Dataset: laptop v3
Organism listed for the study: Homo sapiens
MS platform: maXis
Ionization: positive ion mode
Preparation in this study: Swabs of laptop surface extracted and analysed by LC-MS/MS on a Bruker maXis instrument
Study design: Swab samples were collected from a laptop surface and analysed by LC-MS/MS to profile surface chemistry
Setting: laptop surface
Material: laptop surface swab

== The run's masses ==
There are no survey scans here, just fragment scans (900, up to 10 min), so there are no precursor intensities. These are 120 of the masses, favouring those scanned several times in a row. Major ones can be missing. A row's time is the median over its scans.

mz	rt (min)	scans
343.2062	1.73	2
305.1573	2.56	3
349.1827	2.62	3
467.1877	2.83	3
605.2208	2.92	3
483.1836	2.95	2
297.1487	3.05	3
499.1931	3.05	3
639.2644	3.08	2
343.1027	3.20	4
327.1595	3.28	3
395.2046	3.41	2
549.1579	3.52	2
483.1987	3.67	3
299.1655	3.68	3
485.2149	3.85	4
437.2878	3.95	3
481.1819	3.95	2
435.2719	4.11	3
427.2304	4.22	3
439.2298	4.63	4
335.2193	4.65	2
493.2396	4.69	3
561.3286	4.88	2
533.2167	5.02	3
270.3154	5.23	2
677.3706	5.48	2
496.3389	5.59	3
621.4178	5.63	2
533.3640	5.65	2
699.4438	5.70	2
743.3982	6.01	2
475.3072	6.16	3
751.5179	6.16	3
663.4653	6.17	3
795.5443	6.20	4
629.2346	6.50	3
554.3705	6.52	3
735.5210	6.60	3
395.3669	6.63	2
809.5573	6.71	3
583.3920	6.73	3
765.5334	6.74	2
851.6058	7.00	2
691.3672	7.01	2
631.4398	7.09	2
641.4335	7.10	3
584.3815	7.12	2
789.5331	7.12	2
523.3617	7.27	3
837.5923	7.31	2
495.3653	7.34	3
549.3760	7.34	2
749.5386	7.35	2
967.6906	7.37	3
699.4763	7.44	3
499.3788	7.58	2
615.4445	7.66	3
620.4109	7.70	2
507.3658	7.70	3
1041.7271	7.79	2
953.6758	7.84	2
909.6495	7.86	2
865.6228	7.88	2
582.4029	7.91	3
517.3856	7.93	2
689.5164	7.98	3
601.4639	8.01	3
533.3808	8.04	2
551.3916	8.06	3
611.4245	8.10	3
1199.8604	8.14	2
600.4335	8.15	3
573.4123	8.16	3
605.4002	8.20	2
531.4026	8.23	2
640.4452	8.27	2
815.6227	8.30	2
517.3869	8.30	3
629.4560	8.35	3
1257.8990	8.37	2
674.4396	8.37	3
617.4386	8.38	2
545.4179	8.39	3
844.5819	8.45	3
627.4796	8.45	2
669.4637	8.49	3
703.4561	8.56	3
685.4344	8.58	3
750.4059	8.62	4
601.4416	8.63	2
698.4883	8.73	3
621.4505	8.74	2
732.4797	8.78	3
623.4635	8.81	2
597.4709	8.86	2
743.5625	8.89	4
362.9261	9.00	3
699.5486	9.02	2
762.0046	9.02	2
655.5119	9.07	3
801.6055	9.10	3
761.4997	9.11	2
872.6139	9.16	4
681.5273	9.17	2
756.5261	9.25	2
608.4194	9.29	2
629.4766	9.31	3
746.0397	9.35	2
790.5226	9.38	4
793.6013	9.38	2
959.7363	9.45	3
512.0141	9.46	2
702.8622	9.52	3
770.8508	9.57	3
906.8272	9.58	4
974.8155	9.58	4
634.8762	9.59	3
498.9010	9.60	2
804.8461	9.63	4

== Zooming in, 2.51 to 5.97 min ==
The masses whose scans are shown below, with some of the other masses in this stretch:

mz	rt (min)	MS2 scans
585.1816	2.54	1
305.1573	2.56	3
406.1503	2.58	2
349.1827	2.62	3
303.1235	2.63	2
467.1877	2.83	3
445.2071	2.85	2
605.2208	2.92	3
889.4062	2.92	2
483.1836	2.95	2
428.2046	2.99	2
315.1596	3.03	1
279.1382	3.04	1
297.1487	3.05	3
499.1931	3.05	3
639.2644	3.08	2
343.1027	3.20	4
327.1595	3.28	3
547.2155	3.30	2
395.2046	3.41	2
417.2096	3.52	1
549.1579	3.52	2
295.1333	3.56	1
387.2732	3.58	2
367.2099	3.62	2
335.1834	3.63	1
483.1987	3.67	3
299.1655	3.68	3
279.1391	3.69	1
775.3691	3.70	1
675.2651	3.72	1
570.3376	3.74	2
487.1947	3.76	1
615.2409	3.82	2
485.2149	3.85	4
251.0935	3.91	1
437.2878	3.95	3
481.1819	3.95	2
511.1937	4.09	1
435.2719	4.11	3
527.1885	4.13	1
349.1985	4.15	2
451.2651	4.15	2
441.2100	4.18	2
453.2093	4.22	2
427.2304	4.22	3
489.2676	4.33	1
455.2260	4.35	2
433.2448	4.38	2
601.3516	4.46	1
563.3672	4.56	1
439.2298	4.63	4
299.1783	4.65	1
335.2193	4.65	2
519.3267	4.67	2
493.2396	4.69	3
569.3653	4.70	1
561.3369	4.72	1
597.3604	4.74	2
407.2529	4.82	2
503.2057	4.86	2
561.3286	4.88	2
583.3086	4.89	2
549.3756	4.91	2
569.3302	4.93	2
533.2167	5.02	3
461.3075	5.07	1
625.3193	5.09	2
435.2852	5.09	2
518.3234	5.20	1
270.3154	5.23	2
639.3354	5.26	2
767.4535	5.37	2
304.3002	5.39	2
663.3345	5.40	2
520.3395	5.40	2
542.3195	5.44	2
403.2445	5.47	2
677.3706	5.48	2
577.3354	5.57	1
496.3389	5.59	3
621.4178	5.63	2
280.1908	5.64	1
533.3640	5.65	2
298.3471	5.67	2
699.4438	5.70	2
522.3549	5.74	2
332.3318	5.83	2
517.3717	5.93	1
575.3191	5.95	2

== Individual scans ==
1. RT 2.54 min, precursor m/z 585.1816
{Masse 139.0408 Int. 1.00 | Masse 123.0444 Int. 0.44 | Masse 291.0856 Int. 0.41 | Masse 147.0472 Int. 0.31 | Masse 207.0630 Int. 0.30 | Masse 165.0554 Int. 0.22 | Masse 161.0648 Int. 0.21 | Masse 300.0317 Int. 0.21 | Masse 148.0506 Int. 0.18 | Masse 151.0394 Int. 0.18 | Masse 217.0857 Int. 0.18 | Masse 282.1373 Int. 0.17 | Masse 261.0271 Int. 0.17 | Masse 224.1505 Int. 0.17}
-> Composition C26H33O15+; not identified further. Some main peaks are unassigned, so the spectrum may be mixed.

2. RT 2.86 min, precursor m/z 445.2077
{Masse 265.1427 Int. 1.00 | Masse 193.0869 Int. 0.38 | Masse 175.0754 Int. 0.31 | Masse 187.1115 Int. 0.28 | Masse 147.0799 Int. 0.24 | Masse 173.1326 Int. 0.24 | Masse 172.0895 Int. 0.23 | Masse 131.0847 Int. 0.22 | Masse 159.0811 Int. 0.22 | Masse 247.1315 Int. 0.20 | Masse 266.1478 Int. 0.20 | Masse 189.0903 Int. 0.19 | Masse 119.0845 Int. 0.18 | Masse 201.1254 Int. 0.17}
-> [M+H]+ of C21H32O10; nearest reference CC(C=CC1(O)C2(C)COC1(C)CC(OC1OC(CO)C(O)C(O)C1O)C2)=CC(=O)O, or a close isomer. Class: Prenol lipids.
Peaks: 265.1427: C15H21O4+; 247.1315: C15H19O3+; 193.0869: C11H13O3+; 189.0903: C12H13O2+; 187.1115: C13H15O+; 175.0754: C11H11O2+; 173.1326: C13H17+; 159.0811: C11H11O+; 147.0799: C10H11O+; 131.0847: C10H11+; 119.0845: C9H11+

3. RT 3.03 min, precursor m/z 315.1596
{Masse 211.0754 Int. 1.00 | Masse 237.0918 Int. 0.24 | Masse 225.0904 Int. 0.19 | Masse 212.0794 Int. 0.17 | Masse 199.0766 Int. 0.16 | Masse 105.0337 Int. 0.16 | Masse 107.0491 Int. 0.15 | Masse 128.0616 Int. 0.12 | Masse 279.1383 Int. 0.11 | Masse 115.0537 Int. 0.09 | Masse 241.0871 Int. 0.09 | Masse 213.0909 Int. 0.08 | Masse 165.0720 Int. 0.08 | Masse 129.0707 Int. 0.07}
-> C19H23O4+; most likely C19H22O4 as [M+H]+. No structure assigned. (p = 0.91).
Chance of each structure for C19H22O4 [M+H]+: Oc1ccc2cc1Oc1ccc(cc1)CCC(O)CC(O)CC2 (17%); Oc1ccc2cc1-c1cc(ccc1O)CCC(O)CC(O)CC2 (3%); other (80%)
Peaks: 279.1383: C19H19O2+; 241.0871: C15H13O3+; 237.0918: C16H13O2+; 225.0904: C15H13O2+; 213.0909: C14H13O2+; 211.0754: C14H11O2+; 199.0766: C13H11O2+; 129.0707: C10H9+; 128.0616: C10H8+•; 115.0537: C9H7+; 107.0491: C7H7O+; 105.0337: C7H5O+

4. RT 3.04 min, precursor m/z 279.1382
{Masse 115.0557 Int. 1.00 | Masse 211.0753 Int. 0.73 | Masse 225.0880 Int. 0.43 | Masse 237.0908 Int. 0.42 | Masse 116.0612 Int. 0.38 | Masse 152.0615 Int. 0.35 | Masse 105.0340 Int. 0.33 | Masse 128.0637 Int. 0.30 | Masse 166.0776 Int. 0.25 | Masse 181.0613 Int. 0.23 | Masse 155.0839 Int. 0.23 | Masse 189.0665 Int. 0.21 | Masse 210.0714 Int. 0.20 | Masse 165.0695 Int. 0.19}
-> Comes out with scan 3, and together they fit one molecule, C19H22O4, as [M+H]+ there and [M+H-2H2O]+ here. The ion is then C19H19O2+.

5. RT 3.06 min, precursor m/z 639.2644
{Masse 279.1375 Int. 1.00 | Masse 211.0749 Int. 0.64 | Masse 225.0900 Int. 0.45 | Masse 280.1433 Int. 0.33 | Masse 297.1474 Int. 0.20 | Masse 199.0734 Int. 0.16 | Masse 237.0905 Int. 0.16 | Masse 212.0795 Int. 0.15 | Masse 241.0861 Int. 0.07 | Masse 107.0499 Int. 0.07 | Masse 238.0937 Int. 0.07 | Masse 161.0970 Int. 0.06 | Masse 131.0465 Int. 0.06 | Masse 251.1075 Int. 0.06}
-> C31H43O14+; most likely C31H42O14 as [M+H]+. No structure assigned. (p = 0.92).
Peaks: 297.1474: C19H21O3+; 279.1375: C19H19O2+; 251.1075: C17H15O2+; 241.0861: C15H13O3+; 237.0905: C16H13O2+; 225.0900: C15H13O2+; 211.0749: C14H11O2+; 161.0970: C11H13O+; 107.0499: C7H7O+

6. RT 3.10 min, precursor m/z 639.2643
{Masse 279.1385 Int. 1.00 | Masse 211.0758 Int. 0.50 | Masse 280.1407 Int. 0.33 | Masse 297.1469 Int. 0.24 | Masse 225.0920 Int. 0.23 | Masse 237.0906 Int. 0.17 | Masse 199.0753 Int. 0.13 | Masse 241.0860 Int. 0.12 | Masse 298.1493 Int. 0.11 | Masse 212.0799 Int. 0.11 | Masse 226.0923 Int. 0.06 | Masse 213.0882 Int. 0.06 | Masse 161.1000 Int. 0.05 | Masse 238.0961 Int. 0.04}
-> Composition C31H43O14+; not identified further. (p = 0.99).
Peaks: 297.1469: C19H21O3+; 279.1385: C19H19O2+; 241.0860: C15H13O3+; 237.0906: C16H13O2+; 225.0920: C15H13O2+; 211.0758: C14H11O2+; 199.0753: C13H11O2+

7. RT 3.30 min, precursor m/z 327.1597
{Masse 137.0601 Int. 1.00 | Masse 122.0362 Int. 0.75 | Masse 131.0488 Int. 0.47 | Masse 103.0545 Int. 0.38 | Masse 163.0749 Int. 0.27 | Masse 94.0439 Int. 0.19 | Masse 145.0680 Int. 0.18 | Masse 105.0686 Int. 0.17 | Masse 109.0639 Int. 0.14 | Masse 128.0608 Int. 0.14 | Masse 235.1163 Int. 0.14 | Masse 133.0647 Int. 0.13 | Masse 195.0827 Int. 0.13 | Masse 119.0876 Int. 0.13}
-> C20H23O4+; most likely C20H22O4 as [M+H]+. No structure assigned. (p = 0.90).
Peaks: 163.0749: C10H11O2+; 137.0601: C8H9O2+; 133.0647: C9H9O+; 131.0488: C9H7O+; 122.0362: C7H6O2+•; 109.0639: C7H9O+; 103.0545: C8H7+

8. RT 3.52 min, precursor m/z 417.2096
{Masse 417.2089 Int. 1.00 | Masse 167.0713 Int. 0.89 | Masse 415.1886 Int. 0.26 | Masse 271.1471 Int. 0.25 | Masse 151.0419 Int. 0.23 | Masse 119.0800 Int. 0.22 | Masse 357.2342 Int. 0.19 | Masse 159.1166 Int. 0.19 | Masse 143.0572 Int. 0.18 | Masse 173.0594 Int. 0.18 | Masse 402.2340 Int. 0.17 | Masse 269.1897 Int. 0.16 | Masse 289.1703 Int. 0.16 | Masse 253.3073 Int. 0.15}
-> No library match. No confident formula. By mass alone: 159.1166 C12H15+.

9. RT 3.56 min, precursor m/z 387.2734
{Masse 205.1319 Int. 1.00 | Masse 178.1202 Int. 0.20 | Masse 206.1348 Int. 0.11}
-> Composition C20H36N4NaO2+; not identified further. (p = 0.98).
Peaks: 205.1319: C10H18N2NaO+; 178.1202: C9H17NNaO+

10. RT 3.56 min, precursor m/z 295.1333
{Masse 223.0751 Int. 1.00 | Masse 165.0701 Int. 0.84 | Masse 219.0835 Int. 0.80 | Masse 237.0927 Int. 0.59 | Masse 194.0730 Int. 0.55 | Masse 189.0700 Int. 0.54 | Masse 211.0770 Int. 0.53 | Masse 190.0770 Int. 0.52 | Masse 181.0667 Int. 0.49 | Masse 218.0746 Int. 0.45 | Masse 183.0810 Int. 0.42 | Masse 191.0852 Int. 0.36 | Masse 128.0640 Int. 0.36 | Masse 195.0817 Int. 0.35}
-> Ion formula probably C19H19O3+. (p = 0.59).
Peaks: 223.0751: C15H11O2+; 194.0730: C14H10O+•; 191.0852: C15H11+; 190.0770: C15H10+•; 189.0700: C15H9+; 183.0810: C13H11O+; 165.0701: C13H9+

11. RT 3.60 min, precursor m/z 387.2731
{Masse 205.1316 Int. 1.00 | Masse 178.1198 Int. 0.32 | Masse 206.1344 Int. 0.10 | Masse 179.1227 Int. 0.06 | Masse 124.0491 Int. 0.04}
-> Composition C20H36N4NaO2+; not identified further. (p = 0.98).
Peaks: 205.1316: C10H18N2NaO+; 178.1198: C9H17NNaO+

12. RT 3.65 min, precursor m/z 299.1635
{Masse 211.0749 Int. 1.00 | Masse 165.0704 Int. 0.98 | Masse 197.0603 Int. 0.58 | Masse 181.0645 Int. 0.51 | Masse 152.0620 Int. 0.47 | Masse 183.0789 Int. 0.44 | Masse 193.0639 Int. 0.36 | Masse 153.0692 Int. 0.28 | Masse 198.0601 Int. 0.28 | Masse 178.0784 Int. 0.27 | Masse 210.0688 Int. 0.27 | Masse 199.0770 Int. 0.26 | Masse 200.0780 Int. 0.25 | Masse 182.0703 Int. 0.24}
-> Tentatively Oc1ccc2cc1-c1cc(ccc1O)CCC(O)CCCC2 or a related isomer (C19H22O3, [M+H]+). (p = 0.52).
Chance of each structure for C19H22O3 [M+H]+: Oc1ccc2cc1-c1cc(ccc1O)CCC(O)CCCC2 (41%); Acerogenin B, Oc1ccc2cc1Oc1ccc(cc1)CCCCC(O)CC2 (6%); other (53%)
Peaks: 211.0749: C14H11O2+; 210.0688: C14H10O2+•; 197.0603: C13H9O2+; 181.0645: C13H9O+; 178.0784: C14H10+•; 165.0704: C13H9+; 153.0692: C12H9+; 152.0620: C12H8+•

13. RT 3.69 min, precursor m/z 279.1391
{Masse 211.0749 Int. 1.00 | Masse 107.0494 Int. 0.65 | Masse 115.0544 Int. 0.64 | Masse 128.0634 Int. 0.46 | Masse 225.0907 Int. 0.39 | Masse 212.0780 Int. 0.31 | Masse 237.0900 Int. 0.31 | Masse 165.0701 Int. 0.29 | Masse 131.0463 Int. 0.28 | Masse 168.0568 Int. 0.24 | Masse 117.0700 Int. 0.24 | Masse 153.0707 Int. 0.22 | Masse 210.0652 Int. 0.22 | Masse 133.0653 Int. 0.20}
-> C19H19O2+; most likely C19H18O2 as [M+H]+. No structure assigned. (p = 0.75).
Chance of each structure for C19H18O2 [M+H]+: Oc1ccc2cc1Oc1ccc(cc1)CCC=CC=CC2 (10%); other (90%)
Peaks: 237.0900: C16H13O2+; 225.0907: C15H13O2+; 211.0749: C14H11O2+; 168.0568: C12H8O+•; 165.0701: C13H9+; 153.0707: C12H9+; 133.0653: C9H9O+; 117.0700: C9H9+; 115.0544: C9H7+; 107.0494: C7H7O+

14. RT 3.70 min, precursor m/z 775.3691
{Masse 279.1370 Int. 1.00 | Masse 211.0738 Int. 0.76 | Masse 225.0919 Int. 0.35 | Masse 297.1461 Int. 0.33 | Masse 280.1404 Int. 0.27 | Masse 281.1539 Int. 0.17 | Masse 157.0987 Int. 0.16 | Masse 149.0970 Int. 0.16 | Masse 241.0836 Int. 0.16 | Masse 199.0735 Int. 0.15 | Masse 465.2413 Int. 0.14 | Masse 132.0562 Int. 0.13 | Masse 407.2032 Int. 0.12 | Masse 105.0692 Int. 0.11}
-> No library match. No confident formula. By mass alone: 149.0970 C10H13O+, 105.0692 C8H9+.

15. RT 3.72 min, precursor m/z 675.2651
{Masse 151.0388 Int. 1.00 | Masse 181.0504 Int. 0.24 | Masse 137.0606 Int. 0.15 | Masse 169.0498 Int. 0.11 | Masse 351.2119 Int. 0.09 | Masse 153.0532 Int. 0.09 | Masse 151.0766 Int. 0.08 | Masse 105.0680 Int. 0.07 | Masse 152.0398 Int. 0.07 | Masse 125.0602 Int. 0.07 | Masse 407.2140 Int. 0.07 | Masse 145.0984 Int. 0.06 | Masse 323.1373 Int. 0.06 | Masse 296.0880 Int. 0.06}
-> Composition C34H43O14+; not identified further. (p = 0.91). Class: Lignan glycosides.
Chance of each structure for C34H42O14 [M+H]+: COc1cc(CC(CO)C(CO)Cc2ccc(OC3OC(COC(=O)c4ccc(O)c(OC)c4)C(O)C(O)C3O)c(OC)c2)ccc1O (17%); other (83%)
Peaks: 351.2119: C27H27+; 181.0504: C9H9O4+; 169.0498: C8H9O4+; 151.0388: C8H7O3+; 137.0606: C8H9O2+; 125.0602: C7H9O2+

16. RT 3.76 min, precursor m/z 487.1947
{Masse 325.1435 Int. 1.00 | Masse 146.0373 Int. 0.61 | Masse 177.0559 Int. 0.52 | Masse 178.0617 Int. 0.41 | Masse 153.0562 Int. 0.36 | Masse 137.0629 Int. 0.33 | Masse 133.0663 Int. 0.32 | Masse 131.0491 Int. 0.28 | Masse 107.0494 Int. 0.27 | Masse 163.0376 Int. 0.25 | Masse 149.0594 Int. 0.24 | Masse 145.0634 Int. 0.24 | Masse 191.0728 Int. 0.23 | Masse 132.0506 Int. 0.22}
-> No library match. No confident formula. Losses from the precursor: C6H10O5 to 325.1435. By mass alone: 107.0494 C7H7O+.

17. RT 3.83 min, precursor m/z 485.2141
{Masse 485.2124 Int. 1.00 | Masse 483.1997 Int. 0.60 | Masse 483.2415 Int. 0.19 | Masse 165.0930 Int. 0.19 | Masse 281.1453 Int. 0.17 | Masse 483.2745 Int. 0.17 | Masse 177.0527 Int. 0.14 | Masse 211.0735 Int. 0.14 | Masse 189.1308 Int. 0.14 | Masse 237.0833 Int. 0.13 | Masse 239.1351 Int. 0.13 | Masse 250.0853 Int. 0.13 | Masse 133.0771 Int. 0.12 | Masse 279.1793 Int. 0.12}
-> Ion formula probably C25H34NaO8+. This ion alone may not settle the call.

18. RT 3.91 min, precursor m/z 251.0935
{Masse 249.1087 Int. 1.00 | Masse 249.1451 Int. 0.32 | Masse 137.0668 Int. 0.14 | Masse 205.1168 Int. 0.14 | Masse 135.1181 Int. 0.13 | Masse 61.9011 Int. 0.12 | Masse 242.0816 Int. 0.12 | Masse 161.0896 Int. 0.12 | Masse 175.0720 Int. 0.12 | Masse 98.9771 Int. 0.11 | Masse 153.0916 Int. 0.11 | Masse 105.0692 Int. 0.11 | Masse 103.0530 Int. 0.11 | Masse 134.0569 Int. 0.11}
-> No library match. No confident formula. By mass alone: 105.0692 C8H9+.

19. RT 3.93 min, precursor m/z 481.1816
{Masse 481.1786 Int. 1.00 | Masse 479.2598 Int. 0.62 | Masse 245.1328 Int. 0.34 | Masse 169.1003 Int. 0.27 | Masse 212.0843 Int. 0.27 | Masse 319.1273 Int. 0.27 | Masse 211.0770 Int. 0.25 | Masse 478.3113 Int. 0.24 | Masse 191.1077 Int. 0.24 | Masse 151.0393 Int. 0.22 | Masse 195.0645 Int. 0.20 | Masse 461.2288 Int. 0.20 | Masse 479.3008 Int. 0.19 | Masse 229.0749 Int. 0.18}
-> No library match. No confident formula. Losses from the precursor: C6H10O5 to 319.1273.

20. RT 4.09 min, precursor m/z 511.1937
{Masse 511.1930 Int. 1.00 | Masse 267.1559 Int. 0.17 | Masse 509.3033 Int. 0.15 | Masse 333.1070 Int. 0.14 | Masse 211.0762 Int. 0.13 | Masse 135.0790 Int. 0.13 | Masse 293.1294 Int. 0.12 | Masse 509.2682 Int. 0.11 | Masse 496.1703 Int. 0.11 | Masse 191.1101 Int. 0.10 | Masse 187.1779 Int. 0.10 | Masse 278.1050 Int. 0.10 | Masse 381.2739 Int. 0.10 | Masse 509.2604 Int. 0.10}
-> Ion formula probably C26H32NaO9+. A better scan would help confirm this.

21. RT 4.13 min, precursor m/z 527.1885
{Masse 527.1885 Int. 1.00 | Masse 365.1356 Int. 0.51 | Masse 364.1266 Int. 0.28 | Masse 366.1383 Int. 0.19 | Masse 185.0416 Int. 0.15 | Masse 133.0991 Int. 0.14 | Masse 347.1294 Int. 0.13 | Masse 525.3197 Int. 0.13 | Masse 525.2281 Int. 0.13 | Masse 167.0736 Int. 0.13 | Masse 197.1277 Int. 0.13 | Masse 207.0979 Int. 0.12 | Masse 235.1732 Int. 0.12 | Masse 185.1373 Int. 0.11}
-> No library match. No confident formula. Losses from the precursor: C6H10O5 to 365.1356.

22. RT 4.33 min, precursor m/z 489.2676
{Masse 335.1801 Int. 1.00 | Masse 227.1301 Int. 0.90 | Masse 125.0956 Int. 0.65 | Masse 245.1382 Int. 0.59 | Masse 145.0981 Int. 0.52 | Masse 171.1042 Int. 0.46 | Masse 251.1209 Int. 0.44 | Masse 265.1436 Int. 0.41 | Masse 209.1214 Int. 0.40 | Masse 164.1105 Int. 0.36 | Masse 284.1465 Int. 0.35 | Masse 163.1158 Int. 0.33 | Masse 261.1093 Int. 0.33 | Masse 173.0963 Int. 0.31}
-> The ion at 245.1382 would be the monomer if this is a proton-bound dimer. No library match. No confident formula.

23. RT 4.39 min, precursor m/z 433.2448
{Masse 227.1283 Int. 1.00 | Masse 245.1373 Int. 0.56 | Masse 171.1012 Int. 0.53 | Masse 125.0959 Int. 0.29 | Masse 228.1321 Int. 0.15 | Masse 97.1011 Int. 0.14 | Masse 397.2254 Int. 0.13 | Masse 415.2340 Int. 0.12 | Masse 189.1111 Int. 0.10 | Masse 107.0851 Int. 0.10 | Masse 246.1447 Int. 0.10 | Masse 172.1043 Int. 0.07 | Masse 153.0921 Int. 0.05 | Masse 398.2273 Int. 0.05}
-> Ion formula probably C21H37O9+.
Peaks: 415.2340: C21H35O8+; 245.1373: C12H21O5+; 227.1283: C12H19O4+; 189.1111: C9H17O4+; 171.1012: C9H15O3+; 125.0959: C8H13O+; 107.0851: C8H11+; 97.1011: C7H13+

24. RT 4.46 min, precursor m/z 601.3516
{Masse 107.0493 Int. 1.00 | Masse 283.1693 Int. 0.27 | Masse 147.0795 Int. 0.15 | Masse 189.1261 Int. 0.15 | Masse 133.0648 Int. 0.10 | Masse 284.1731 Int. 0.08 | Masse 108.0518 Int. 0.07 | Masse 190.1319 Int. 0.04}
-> Ion formula probably C38H49O6+. (p = 0.80).
Peaks: 283.1693: C19H23O2+; 189.1261: C13H17O+; 147.0795: C10H11O+; 133.0648: C9H9O+; 107.0493: C7H7O+

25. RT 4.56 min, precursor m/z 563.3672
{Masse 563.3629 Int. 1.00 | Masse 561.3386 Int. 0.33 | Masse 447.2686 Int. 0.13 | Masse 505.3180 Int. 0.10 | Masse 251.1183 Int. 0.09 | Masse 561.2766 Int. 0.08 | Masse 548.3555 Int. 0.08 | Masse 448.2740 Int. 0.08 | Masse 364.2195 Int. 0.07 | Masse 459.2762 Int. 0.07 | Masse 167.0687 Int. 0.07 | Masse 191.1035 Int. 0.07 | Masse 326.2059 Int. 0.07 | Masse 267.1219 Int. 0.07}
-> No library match. No confident formula.

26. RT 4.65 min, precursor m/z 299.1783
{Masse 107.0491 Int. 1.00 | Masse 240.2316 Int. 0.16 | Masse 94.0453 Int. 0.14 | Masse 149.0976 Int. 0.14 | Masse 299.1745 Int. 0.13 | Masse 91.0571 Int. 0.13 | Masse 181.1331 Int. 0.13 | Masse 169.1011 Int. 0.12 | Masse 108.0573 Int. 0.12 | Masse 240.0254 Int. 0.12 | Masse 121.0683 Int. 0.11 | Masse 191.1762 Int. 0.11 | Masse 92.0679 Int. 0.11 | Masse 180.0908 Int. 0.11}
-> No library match. Candidate ion formulas, none certain: C15H27N2O2S+, score 0.12. By mass alone: 169.1011 C13H13+.

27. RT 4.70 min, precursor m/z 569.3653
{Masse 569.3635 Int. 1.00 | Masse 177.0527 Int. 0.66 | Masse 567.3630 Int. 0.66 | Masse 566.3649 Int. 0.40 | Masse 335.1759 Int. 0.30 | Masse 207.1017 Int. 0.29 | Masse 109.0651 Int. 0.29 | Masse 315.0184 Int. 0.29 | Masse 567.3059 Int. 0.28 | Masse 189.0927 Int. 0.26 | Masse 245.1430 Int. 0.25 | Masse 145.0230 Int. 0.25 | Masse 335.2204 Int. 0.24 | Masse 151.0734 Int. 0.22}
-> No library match. No confident formula. By mass alone: 109.0651 C7H9O+.

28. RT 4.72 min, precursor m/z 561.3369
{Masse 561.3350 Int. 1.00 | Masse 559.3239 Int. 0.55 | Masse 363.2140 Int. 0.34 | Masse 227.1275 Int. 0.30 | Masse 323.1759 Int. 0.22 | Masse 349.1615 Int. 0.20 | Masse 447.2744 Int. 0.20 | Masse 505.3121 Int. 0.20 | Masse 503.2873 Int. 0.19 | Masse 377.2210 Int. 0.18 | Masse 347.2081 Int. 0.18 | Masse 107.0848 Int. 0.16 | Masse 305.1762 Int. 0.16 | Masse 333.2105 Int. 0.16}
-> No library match. No confident formula. By mass alone: 107.0848 C8H11+.

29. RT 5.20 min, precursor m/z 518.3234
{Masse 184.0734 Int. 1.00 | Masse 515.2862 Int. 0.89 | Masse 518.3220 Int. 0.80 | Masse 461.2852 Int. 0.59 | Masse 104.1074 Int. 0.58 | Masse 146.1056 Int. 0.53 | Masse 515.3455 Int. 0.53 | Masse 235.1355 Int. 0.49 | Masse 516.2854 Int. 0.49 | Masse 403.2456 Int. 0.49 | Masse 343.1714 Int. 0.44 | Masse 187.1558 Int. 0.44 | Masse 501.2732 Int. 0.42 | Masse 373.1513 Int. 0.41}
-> lysophosphatidylcholine; LPC 18:3; C26H48NO7P; [M+H]+. The chain is known only by its carbons and double bonds.
Peaks: 518.3220: C26H49NO7P+ (precursor); 235.1355: C17H17N+•; 184.0734: C5H15NO4P+; 104.1074: C5H14NO+

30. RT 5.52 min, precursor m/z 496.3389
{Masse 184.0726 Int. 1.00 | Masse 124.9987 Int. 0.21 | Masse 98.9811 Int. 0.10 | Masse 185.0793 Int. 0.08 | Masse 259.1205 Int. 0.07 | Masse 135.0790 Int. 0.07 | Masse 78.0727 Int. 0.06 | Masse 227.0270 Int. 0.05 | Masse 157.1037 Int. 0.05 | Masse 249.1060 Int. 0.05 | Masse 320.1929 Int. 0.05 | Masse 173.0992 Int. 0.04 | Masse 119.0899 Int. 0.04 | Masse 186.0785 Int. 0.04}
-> Composition C24H51NO7P+; not identified further. (p = 0.99). Class: Glycerophospholipids.
Peaks: 184.0726: C5H15NO4P+; 124.9987: C2H6O4P+

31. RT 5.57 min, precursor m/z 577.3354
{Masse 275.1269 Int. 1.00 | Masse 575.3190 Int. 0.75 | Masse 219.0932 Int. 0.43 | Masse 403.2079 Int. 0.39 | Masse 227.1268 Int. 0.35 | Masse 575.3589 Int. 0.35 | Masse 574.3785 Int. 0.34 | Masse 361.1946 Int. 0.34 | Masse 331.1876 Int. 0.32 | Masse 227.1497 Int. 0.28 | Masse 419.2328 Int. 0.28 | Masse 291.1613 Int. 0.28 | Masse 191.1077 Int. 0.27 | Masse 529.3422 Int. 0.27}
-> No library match. No confident formula.

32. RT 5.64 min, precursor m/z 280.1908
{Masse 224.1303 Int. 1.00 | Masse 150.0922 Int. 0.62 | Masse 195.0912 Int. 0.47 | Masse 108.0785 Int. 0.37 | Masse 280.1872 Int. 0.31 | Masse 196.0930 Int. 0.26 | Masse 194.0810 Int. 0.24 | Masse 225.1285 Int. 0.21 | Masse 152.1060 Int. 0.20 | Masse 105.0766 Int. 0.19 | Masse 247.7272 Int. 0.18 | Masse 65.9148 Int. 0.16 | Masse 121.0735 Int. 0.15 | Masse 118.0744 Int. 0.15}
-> C16H26NO3+; most likely C16H25NO3 as [M+H]+. No structure assigned. Some main peaks are unassigned, so the spectrum may be mixed.

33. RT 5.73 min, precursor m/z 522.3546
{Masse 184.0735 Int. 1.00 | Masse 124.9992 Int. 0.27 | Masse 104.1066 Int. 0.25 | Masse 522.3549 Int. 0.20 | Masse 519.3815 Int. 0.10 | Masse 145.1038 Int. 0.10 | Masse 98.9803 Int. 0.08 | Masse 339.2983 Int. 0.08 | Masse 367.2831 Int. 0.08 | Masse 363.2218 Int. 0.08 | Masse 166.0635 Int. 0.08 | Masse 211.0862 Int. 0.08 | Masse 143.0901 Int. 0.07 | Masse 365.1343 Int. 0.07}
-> lysophosphatidylcholine; LPC 18:1; C26H52NO7P; [M+H]+.
Peaks: 522.3549: C26H53NO7P+ (precursor); 367.2831: C22H39O4+; 184.0735: C5H15NO4P+; 166.0635: C5H13NO3P+; 124.9992: C2H6O4P+; 104.1066: C5H14NO+

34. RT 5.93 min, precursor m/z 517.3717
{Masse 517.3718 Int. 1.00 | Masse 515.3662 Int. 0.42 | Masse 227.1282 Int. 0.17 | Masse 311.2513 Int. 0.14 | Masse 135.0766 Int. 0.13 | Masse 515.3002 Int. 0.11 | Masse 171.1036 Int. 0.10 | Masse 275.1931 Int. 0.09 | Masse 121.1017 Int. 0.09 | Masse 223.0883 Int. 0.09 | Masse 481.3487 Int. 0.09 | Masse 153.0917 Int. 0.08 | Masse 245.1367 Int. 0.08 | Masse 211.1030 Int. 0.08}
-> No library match. No confident formula. Losses from the precursor: 2 H2O to 481.3487. By mass alone: 153.0917 C9H13O2+, 121.1017 C9H13+.

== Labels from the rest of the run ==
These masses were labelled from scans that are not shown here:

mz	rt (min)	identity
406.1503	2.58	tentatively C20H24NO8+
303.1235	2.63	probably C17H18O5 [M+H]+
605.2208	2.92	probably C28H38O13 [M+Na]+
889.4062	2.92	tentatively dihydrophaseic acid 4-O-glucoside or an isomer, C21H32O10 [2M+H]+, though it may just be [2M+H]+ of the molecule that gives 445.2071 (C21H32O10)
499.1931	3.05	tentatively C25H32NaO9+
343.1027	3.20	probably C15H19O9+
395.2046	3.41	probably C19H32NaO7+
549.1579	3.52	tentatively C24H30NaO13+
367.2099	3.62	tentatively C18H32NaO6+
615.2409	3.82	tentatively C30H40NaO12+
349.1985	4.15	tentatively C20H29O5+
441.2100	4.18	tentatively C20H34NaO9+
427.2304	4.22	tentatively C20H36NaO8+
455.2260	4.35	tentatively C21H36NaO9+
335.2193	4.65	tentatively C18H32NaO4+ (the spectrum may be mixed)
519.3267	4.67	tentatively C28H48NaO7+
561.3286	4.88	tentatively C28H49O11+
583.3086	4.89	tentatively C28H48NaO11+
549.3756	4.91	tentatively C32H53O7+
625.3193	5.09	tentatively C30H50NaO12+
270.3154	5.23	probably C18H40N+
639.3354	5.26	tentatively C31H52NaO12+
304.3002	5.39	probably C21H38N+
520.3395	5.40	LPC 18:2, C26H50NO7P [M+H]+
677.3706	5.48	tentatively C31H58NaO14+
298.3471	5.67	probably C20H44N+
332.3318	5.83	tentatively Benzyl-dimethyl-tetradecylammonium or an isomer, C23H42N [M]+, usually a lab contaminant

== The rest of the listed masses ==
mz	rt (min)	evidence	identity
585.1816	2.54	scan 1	probably C26H33O15+ (the spectrum may be mixed)
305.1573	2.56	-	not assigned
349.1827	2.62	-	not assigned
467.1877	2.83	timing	probably [M+Na]+ of the molecule that gives 445.2071 (C21H32O10)
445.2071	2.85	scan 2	tentatively CC(C=CC1(O)C2(C)COC1(C)CC(OC1OC(CO)C(O)C(O)C1O)C2)=CC(=O)O or an isomer, C21H32O10 [M+H]+
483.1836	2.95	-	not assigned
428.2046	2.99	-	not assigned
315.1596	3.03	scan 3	probably C19H22O4 [M+H]+
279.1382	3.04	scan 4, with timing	probably [M+H-2H2O]+ of the molecule that gives 315.1596 (C19H22O4)
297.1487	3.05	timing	probably [M+H-H2O]+ of the molecule that gives 315.1596 (C19H22O4)
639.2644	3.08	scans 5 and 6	probably C31H42O14 [M+H]+
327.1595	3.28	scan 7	probably C20H22O4 [M+H]+
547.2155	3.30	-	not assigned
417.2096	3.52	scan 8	not assigned
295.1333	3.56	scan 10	tentatively C19H19O3+
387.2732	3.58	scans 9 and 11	C20H36N4NaO2+
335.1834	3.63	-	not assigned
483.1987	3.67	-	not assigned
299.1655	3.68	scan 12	tentatively Oc1ccc2cc1-c1cc(ccc1O)CCC(O)CCCC2 or an isomer, C19H22O3 [M+H]+
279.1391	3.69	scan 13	probably C19H18O2 [M+H]+
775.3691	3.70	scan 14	not assigned
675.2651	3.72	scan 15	C34H43O14+
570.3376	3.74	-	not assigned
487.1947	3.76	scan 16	not assigned
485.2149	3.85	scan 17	tentatively C25H34NaO8+
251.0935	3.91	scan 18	not assigned
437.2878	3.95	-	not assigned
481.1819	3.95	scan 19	not assigned
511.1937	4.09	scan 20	tentatively C26H32NaO9+
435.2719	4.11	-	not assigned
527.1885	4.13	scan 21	not assigned
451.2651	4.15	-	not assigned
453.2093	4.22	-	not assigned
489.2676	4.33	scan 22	not assigned
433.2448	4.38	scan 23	tentatively C21H37O9+
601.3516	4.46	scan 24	tentatively C38H49O6+
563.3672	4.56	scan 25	not assigned
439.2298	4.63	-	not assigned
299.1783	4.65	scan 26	not assigned
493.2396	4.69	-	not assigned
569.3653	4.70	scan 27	not assigned
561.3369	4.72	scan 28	not assigned
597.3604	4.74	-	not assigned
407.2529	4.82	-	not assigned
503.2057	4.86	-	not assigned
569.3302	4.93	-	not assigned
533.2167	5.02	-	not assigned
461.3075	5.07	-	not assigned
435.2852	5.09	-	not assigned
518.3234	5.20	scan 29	LPC 18:3, C26H48NO7P [M+H]+
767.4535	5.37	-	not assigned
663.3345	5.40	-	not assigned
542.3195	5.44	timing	probably [M+Na]+ of the molecule that gives 520.3395 (LPC 18:2)
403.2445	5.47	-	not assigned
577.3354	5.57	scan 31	not assigned
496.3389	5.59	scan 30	C24H51NO7P+
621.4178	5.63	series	probably a PEG-type polymer or detergent, in a series with steps of C2H4O
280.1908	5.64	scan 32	probably C16H25NO3 [M+H]+ (the spectrum may be mixed)
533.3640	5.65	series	probably a PEG-type polymer or detergent, in a series with steps of C2H4O
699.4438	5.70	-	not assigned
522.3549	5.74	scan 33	LPC 18:1, C26H52NO7P [M+H]+
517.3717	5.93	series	probably a PEG-type polymer or detergent, in a series with steps of C2H4O
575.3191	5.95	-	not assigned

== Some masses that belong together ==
- At 2.85 min, 2 masses probably come from one molecule, tentatively CC(C=CC1(O)C2(C)COC1(C)CC(OC1OC(CO)C(O)C(O)C1O)C2)=CC(=O)O or an isomer (C21H32O10): 445.2071 [M+H]+ and 467.1877 [M+Na]+.
- At 3.03 min, 3 masses probably come from one molecule, C19H22O4: 315.1596 [M+H]+, 297.1487 [M+H-H2O]+ and 279.1382 [M+H-2H2O]+.
- At 5.40 min, 2 masses probably come from one molecule, LPC 18:2 (C26H50NO7P): 520.3395 [M+H]+ and 542.3195 [M+Na]+.